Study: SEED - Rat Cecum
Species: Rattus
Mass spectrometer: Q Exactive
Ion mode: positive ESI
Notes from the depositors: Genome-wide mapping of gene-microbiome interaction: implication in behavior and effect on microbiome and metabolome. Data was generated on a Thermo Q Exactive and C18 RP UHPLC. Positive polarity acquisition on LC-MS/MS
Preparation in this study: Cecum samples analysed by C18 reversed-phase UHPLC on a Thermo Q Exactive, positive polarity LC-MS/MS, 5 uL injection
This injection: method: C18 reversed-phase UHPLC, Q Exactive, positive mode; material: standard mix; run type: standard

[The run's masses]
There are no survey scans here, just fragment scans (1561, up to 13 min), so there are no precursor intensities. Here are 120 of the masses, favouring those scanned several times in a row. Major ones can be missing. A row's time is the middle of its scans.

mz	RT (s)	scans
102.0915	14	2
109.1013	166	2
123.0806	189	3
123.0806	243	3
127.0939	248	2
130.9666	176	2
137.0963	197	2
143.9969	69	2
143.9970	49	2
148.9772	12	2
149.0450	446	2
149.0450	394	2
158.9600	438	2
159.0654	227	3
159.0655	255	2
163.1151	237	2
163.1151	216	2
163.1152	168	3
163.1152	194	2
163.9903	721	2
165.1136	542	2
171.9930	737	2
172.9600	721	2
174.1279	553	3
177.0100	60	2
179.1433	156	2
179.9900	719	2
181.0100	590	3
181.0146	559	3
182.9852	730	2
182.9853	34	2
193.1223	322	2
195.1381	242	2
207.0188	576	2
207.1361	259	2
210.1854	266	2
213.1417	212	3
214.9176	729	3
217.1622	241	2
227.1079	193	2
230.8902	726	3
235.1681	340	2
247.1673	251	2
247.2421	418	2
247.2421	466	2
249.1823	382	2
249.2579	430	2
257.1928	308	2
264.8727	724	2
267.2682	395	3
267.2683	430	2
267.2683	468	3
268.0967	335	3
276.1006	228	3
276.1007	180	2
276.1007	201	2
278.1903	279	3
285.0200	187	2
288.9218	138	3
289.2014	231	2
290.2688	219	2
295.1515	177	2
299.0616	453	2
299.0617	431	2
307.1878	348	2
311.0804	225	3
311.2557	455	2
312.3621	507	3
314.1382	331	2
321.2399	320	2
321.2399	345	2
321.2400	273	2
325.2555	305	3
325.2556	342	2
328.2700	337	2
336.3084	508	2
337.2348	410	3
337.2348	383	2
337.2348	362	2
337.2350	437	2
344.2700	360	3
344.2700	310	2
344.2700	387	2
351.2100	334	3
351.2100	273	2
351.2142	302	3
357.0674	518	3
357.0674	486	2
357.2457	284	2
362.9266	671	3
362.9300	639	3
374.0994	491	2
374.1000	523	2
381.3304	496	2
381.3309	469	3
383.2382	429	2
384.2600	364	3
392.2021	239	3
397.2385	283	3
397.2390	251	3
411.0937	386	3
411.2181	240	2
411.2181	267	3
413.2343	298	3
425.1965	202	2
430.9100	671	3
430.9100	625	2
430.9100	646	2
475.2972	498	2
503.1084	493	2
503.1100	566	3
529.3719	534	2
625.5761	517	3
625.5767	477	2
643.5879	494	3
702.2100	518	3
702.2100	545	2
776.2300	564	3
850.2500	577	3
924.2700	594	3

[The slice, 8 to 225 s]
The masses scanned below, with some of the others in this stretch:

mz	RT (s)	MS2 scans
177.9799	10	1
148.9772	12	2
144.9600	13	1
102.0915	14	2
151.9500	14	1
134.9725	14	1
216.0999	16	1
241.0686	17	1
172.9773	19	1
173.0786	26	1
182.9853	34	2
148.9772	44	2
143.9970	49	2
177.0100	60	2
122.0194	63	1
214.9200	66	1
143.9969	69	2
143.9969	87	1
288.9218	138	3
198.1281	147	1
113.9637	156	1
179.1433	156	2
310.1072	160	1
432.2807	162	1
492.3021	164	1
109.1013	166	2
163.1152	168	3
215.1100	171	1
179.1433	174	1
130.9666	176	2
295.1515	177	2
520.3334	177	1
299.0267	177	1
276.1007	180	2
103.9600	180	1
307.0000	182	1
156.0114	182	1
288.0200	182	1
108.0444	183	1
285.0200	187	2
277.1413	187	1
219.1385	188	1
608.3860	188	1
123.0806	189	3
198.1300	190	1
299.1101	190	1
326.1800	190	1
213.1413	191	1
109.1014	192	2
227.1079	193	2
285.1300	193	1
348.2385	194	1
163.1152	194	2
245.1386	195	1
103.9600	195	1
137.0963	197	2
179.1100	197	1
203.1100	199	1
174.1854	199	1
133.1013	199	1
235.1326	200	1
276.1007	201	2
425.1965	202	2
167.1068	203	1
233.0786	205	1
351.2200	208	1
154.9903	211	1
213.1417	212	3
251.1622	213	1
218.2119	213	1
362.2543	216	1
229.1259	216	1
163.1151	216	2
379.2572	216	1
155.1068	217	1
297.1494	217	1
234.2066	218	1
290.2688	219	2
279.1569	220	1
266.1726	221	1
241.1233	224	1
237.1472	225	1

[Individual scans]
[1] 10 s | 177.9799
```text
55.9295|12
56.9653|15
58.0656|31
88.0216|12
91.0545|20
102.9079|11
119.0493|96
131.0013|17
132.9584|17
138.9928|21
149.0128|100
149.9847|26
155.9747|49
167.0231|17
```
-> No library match. No confident formula. Mass differences fit CO to 149.9847, CH3NO to 132.9584.

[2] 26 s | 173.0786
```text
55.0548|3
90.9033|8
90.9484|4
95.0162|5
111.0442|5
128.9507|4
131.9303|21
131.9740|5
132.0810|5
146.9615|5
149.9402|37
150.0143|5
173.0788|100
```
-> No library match. No confident formula.

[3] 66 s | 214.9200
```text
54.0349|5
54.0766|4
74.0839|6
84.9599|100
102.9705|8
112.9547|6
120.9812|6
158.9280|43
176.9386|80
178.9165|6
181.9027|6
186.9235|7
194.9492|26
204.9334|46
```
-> Reads as inorganic or metal-containing ion. (p = 0.80)

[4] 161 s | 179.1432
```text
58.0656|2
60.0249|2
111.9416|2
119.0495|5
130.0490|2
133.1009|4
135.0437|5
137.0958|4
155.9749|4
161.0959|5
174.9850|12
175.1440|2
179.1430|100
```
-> Ion C12H19O+, likely [M+H]+ of C12H18O; structure open.

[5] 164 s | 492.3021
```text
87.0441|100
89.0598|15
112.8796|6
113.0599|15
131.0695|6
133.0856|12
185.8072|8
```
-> Tentatively OCCOCCOCCOCCOCCOOCCOCCOCCOCCOCCO or a related isomer (C20H42O12, [M+NH4]+). (p = 0.52).
Candidates for C20H42O12 [M+NH4]+, with the chance of each:
20% OCCOCCOCCOCCOCCOOCCOCCOCCOCCOCCO
80% something else
Peak formulas, by exact mass:
87.0441 C4H7O2+
89.0598 C4H9O2+
113.0599 C6H9O2+
131.0695 C6H11O3+
133.0856 C6H13O3+

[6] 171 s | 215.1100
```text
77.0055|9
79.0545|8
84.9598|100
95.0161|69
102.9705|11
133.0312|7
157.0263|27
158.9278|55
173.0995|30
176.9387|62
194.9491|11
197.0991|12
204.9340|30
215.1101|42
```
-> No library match. No confident formula. Mass differences fit H2O to 197.0991, C2H2O to 173.0995. Low-mass fragments fit 79.0545 C6H7+.

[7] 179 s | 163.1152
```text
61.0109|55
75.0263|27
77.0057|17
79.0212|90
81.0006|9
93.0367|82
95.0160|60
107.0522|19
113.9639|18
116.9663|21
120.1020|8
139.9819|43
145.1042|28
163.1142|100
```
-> Ion C8H19OS+, likely [M+H]+ of C8H18OS; structure open. (p = 0.89).
Peak formulas, by exact mass:
61.0109 C2H5S+
75.0263 C3H7S+ (C5H12O lost)
77.0057 C2H5OS+ (C6H14 lost)
79.0212 C2H7OS+ (C6H12 lost)
93.0367 C3H9OS+ (C5H10 lost)
107.0522 C4H11OS+ (C4H8 lost)
145.1042 C8H17S+ (H2O lost)
163.1142 precursor

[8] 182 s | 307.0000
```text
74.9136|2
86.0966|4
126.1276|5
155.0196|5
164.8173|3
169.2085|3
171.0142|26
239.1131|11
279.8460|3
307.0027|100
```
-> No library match. No confident formula. Low-mass fragments fit 86.0966 C5H12N+.

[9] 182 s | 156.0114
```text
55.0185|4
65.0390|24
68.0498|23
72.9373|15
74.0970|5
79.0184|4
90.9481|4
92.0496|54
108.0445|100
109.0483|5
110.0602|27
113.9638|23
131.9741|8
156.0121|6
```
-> Ion formula C6H6NO2S+; adduct and structure open. (p = 1.00).
Peak formulas, by exact mass:
65.0390 C5H5+ (CHNO2S lost)
68.0498 C4H6N+ (C2O2S lost)
79.0184 C5H3O+ (CH3NOS lost)
92.0496 C6H6N+ (O2S lost)
108.0445 C6H6NO+ (OS lost)
113.9638 C3NO2S+ (C3H6 lost)
156.0121 precursor

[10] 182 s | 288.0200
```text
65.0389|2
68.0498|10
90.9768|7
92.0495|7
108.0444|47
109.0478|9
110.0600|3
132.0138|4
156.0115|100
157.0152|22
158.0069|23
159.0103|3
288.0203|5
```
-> [M+H]+ of C10H10ClN3O3S; best candidate, uncertain: Cc1onc(NS(=O)(=O)c2ccc(N)cc2)c1Cl. (p = 0.67).
Candidates for C10H10ClN3O3S [M+H]+, with the chance of each:
67% Cc1onc(NS(=O)(=O)c2ccc(N)cc2)c1Cl
33% something else
Peak formulas, by exact mass:
68.0498 C4H6N+
92.0495 C6H6N+
108.0444 C6H6NO+
156.0115 C6H6NO2S+
288.0203 precursor

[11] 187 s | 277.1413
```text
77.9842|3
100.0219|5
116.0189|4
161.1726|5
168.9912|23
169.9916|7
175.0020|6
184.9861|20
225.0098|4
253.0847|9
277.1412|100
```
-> Best ion formula, uncertain: C14H22NaO4+. This ion alone may not settle the call.

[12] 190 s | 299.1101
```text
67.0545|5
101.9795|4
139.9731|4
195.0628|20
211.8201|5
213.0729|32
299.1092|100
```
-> Ion formula C12H20NaO7+; adduct and structure open. (p = 0.91).
Peak formulas, by exact mass:
67.0545 C5H7+
195.0628 C8H12NaO4+
213.0729 C8H14NaO5+ (C4H6O2 lost)
299.1092 precursor

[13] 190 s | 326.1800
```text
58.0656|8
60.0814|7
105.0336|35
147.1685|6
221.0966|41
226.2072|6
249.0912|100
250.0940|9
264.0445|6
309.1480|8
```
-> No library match. No confident formula. Low-mass fragments fit 60.0814 C3H10N+, 58.0656 C3H8N+.

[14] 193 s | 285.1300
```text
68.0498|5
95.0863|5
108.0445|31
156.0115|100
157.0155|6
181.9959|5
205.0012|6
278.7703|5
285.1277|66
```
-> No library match. No confident formula. Low-mass fragments fit 68.0498 C4H6N+.

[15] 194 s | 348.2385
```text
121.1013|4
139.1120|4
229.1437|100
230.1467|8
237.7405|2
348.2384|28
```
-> Best ion formula, uncertain: C17H34NO6+. (p = 0.67).
Peak formulas, by exact mass:
229.1437 C12H21O4+
348.2384 precursor

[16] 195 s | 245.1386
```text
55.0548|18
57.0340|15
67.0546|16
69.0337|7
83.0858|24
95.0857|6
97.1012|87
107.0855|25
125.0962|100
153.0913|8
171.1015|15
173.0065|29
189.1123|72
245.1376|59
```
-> Level 3: related to the [M+H]+ ion of Diethyl 2-methyl-3-oxosuccinate, CCOC(=O)C(=O)C(C)C(=O)OCC, with +C3H6 (+42.0470 Da). Ion C12H21O5+, neutral C12H20O5. The formula is firmer than the structure.
Peak formulas, by exact mass:
55.0548 C4H7+
57.0340 C3H5O+
67.0546 C5H7+
69.0337 C4H5O+
83.0858 C6H11+
97.1012 C7H13+
107.0855 C8H11+
125.0962 C8H13O+
153.0913 C9H13O2+ (C3H8O3 lost)
171.1015 C9H15O3+ (C3H6O2 lost)
189.1123 C9H17O4+ (C3H4O lost)
245.1376 precursor

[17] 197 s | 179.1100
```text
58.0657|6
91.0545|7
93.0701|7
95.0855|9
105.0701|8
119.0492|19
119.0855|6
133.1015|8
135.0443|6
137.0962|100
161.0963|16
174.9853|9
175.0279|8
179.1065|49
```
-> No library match. No confident formula.

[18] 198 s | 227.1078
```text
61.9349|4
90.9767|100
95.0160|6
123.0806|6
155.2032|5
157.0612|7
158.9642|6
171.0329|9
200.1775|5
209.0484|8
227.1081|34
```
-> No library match. No confident formula.

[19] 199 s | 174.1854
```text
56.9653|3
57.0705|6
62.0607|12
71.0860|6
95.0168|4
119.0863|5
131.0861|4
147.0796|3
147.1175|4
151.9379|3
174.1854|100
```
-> Ion C10H24NO+, likely [M+H]+ of C10H23NO; structure open.

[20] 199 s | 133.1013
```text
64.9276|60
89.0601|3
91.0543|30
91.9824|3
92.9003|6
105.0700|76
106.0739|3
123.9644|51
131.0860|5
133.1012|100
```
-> Ion formula C10H13+; adduct and structure open.

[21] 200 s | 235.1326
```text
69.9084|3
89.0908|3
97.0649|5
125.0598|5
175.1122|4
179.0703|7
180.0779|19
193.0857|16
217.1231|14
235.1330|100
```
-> Ion formula C14H19O3+; adduct and structure open. (p = 1.00).
Peak formulas, by exact mass:
97.0649 C6H9O+
125.0598 C7H9O2+
175.1122 C12H15O+ (C2H4O2 lost)
179.0703 C10H11O3+ (C4H8 lost)
180.0779 C10H12O3+•
193.0857 C11H13O3+ (C3H6 lost)
217.1231 C14H17O2+ (H2O lost)
235.1330 precursor

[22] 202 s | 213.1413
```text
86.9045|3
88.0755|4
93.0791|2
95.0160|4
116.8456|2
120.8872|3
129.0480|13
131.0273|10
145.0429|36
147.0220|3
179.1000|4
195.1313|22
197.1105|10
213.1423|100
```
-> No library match. No confident formula. Mass differences fit H2O to 195.1313.

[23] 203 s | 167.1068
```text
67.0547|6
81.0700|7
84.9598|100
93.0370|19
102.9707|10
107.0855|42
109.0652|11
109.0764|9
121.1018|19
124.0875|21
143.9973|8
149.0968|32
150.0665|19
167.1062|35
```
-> Best ion formula, uncertain: C10H15O2+. This ion alone may not settle the call.

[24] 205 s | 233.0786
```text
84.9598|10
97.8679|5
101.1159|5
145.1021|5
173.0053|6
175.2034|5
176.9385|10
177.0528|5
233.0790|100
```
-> Ion formula C11H14NaO4+; adduct and structure open. This scan alone may not settle the call.

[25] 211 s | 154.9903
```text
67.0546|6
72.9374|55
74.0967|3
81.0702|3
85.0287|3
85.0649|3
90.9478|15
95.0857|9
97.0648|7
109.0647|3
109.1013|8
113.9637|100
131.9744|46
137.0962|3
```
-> Reads as inorganic or metal-containing ion. (p = 0.80)

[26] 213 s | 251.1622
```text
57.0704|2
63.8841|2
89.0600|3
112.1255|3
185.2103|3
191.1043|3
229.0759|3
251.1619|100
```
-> Ion C13H24NaO3+, likely [M+Na]+ of C13H24O3; structure open. (p = 0.70).
Candidates for C13H24O3 [M+Na]+, with the chance of each:
41% CC1CCC(C(C)C)C2(C1)OCC(CO)O2
59% something else
Peak formulas, by exact mass:
57.0704 C4H9+
191.1043 C10H16NaO2+ (C3H8O lost)
251.1619 precursor

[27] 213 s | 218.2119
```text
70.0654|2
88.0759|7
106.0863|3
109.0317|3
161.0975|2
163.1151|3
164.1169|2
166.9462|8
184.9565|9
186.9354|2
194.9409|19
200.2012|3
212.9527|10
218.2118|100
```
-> Ion formula C12H28NO2+; adduct and structure open.

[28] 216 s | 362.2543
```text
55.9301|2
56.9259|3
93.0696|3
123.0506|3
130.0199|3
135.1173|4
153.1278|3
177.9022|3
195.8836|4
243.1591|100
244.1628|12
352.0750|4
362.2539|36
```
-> Best ion formula, uncertain: C18H36NO6+. This ion alone may not settle the call. (p = 0.62).
Peak formulas, by exact mass:
135.1173 C10H15+
243.1591 C13H23O4+
362.2539 precursor

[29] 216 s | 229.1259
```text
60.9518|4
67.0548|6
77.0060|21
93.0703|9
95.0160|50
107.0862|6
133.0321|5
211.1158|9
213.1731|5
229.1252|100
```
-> Best ion formula, uncertain: C12H21O2S+. (p = 0.82).
Peak formulas, by exact mass:
67.0548 C5H7+
77.0060 C2H5OS+
93.0703 C7H9+
95.0160 C2H7O2S+
107.0862 C8H11+
133.0321 C5H9O2S+ (C7H12 lost)
211.1158 C12H19OS+ (H2O lost)
229.1252 precursor

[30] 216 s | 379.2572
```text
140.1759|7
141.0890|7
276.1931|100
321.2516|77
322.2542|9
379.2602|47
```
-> Best ion formula, uncertain: C19H36N2NaO4+. (p = 0.50).
Peak formulas, by exact mass:
141.0890 C6H14NaO2+
276.1931 C15H27NNaO2+
321.2516 C17H34N2NaO2+ (C2H2O2 lost)
379.2602 precursor

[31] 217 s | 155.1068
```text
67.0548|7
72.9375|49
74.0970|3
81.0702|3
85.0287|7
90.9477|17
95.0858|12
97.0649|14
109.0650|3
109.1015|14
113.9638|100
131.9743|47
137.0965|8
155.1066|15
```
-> Ion C9H15O2+, likely [M+H]+ of C9H14O2; structure open. Much of the strong signal is not assigned to this ion.

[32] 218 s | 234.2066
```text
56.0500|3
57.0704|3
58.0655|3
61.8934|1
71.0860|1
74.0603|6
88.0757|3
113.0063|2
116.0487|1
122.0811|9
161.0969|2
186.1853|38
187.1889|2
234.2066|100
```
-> [M+H]+ of C12H27NO3; best candidate, uncertain: N,N-bis(2-hydroxyethyl)octan-1-amine oxide, CCCCCCCC[N+]([O-])(CCO)CCO. (p = 0.52).
Candidates for C12H27NO3 [M+H]+, with the chance of each:
52% N,N-bis(2-hydroxyethyl)octan-1-amine oxide, CCCCCCCC[N+]([O-])(CCO)CCO
3% CCCCC(CC)C[N+]([O-])(CCO)CCO (in silico)
45% something else
Peak formulas, by exact mass:
56.0500 C3H6N+
57.0704 C4H9+
58.0655 C3H8N+
74.0603 C3H8NO+
88.0757 C4H10NO+
122.0811 C4H12NO3+
186.1853 C11H24NO+ (CH4O2 lost)
234.2066 precursor

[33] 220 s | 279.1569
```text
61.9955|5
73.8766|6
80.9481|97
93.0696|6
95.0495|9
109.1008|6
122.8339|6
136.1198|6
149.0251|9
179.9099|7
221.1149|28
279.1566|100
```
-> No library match. No confident formula. Low-mass fragments fit 109.1008 C8H13+, 95.0495 C6H7O+, 93.0696 C7H9+.

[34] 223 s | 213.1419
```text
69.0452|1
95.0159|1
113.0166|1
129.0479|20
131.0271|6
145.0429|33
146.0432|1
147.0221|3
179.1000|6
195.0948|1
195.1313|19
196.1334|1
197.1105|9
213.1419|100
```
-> Reads as inorganic or metal-containing ion. This scan alone may not settle the call. (p = 0.78)

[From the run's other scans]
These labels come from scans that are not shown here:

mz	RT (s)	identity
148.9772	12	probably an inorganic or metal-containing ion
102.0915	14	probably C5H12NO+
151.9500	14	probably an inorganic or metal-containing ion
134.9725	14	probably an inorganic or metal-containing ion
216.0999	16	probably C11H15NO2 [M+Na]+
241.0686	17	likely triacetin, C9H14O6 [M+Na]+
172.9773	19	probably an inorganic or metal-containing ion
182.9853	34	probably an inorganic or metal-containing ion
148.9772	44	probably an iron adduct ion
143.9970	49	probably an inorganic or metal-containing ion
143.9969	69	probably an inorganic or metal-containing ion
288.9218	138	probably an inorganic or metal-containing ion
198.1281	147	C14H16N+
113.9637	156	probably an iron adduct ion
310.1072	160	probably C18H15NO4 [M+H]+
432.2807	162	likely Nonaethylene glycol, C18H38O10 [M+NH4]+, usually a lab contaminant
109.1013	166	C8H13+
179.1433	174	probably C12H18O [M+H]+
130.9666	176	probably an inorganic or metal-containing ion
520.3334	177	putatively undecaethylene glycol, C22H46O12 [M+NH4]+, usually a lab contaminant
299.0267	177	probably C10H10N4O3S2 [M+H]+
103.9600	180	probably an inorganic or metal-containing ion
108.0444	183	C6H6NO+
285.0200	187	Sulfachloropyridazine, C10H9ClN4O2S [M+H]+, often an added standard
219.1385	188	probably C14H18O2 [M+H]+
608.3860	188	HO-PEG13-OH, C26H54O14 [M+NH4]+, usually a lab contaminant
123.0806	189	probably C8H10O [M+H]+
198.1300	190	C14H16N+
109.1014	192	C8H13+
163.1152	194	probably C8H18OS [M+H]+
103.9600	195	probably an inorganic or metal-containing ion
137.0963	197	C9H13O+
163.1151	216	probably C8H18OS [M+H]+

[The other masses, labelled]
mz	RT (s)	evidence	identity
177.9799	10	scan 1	unknown
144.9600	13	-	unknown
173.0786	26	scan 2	unknown
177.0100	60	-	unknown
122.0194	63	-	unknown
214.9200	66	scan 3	probably an inorganic or metal-containing ion
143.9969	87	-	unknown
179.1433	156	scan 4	probably C12H18O [M+H]+
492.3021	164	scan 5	tentatively OCCOCCOCCOCCOCCOOCCOCCOCCOCCOCCO or an isomer, C20H42O12 [M+NH4]+, usually a lab contaminant
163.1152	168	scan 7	probably C8H18OS [M+H]+
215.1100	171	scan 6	unknown
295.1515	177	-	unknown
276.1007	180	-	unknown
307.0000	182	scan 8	unknown
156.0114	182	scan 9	C6H6NO2S+
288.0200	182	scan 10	tentatively Cc1onc(NS(=O)(=O)c2ccc(N)cc2)c1Cl, C10H10ClN3O3S [M+H]+, often an added standard
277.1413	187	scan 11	tentatively C14H22NaO4+
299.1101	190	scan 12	C12H20NaO7+
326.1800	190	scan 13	unknown
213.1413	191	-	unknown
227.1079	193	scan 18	unknown
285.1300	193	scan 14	unknown
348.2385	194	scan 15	tentatively C17H34NO6+
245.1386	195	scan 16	probably C12H20O5 [M+H]+
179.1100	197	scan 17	unknown
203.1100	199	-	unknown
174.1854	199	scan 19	probably C10H23NO [M+H]+
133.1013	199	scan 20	probably C10H13+
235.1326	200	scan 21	C14H19O3+
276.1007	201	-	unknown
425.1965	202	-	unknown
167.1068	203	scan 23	tentatively C10H15O2+
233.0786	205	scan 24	probably C11H14NaO4+
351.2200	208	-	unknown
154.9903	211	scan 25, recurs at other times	probably an inorganic or metal-containing ion (perhaps background, or a peak's tail)
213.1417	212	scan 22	unknown
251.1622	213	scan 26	probably C13H24O3 [M+Na]+
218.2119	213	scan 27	probably C12H28NO2+
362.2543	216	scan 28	tentatively C18H36NO6+
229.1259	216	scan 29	tentatively C12H21O2S+
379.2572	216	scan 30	tentatively C19H36N2NaO4+
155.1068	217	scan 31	probably C9H14O2 [M+H]+ (the spectrum may be mixed)
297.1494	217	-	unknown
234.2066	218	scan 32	tentatively N,N-bis(2-hydroxyethyl)octan-1-amine oxide, C12H27NO3 [M+H]+, usually a lab contaminant
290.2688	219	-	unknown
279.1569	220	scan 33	unknown
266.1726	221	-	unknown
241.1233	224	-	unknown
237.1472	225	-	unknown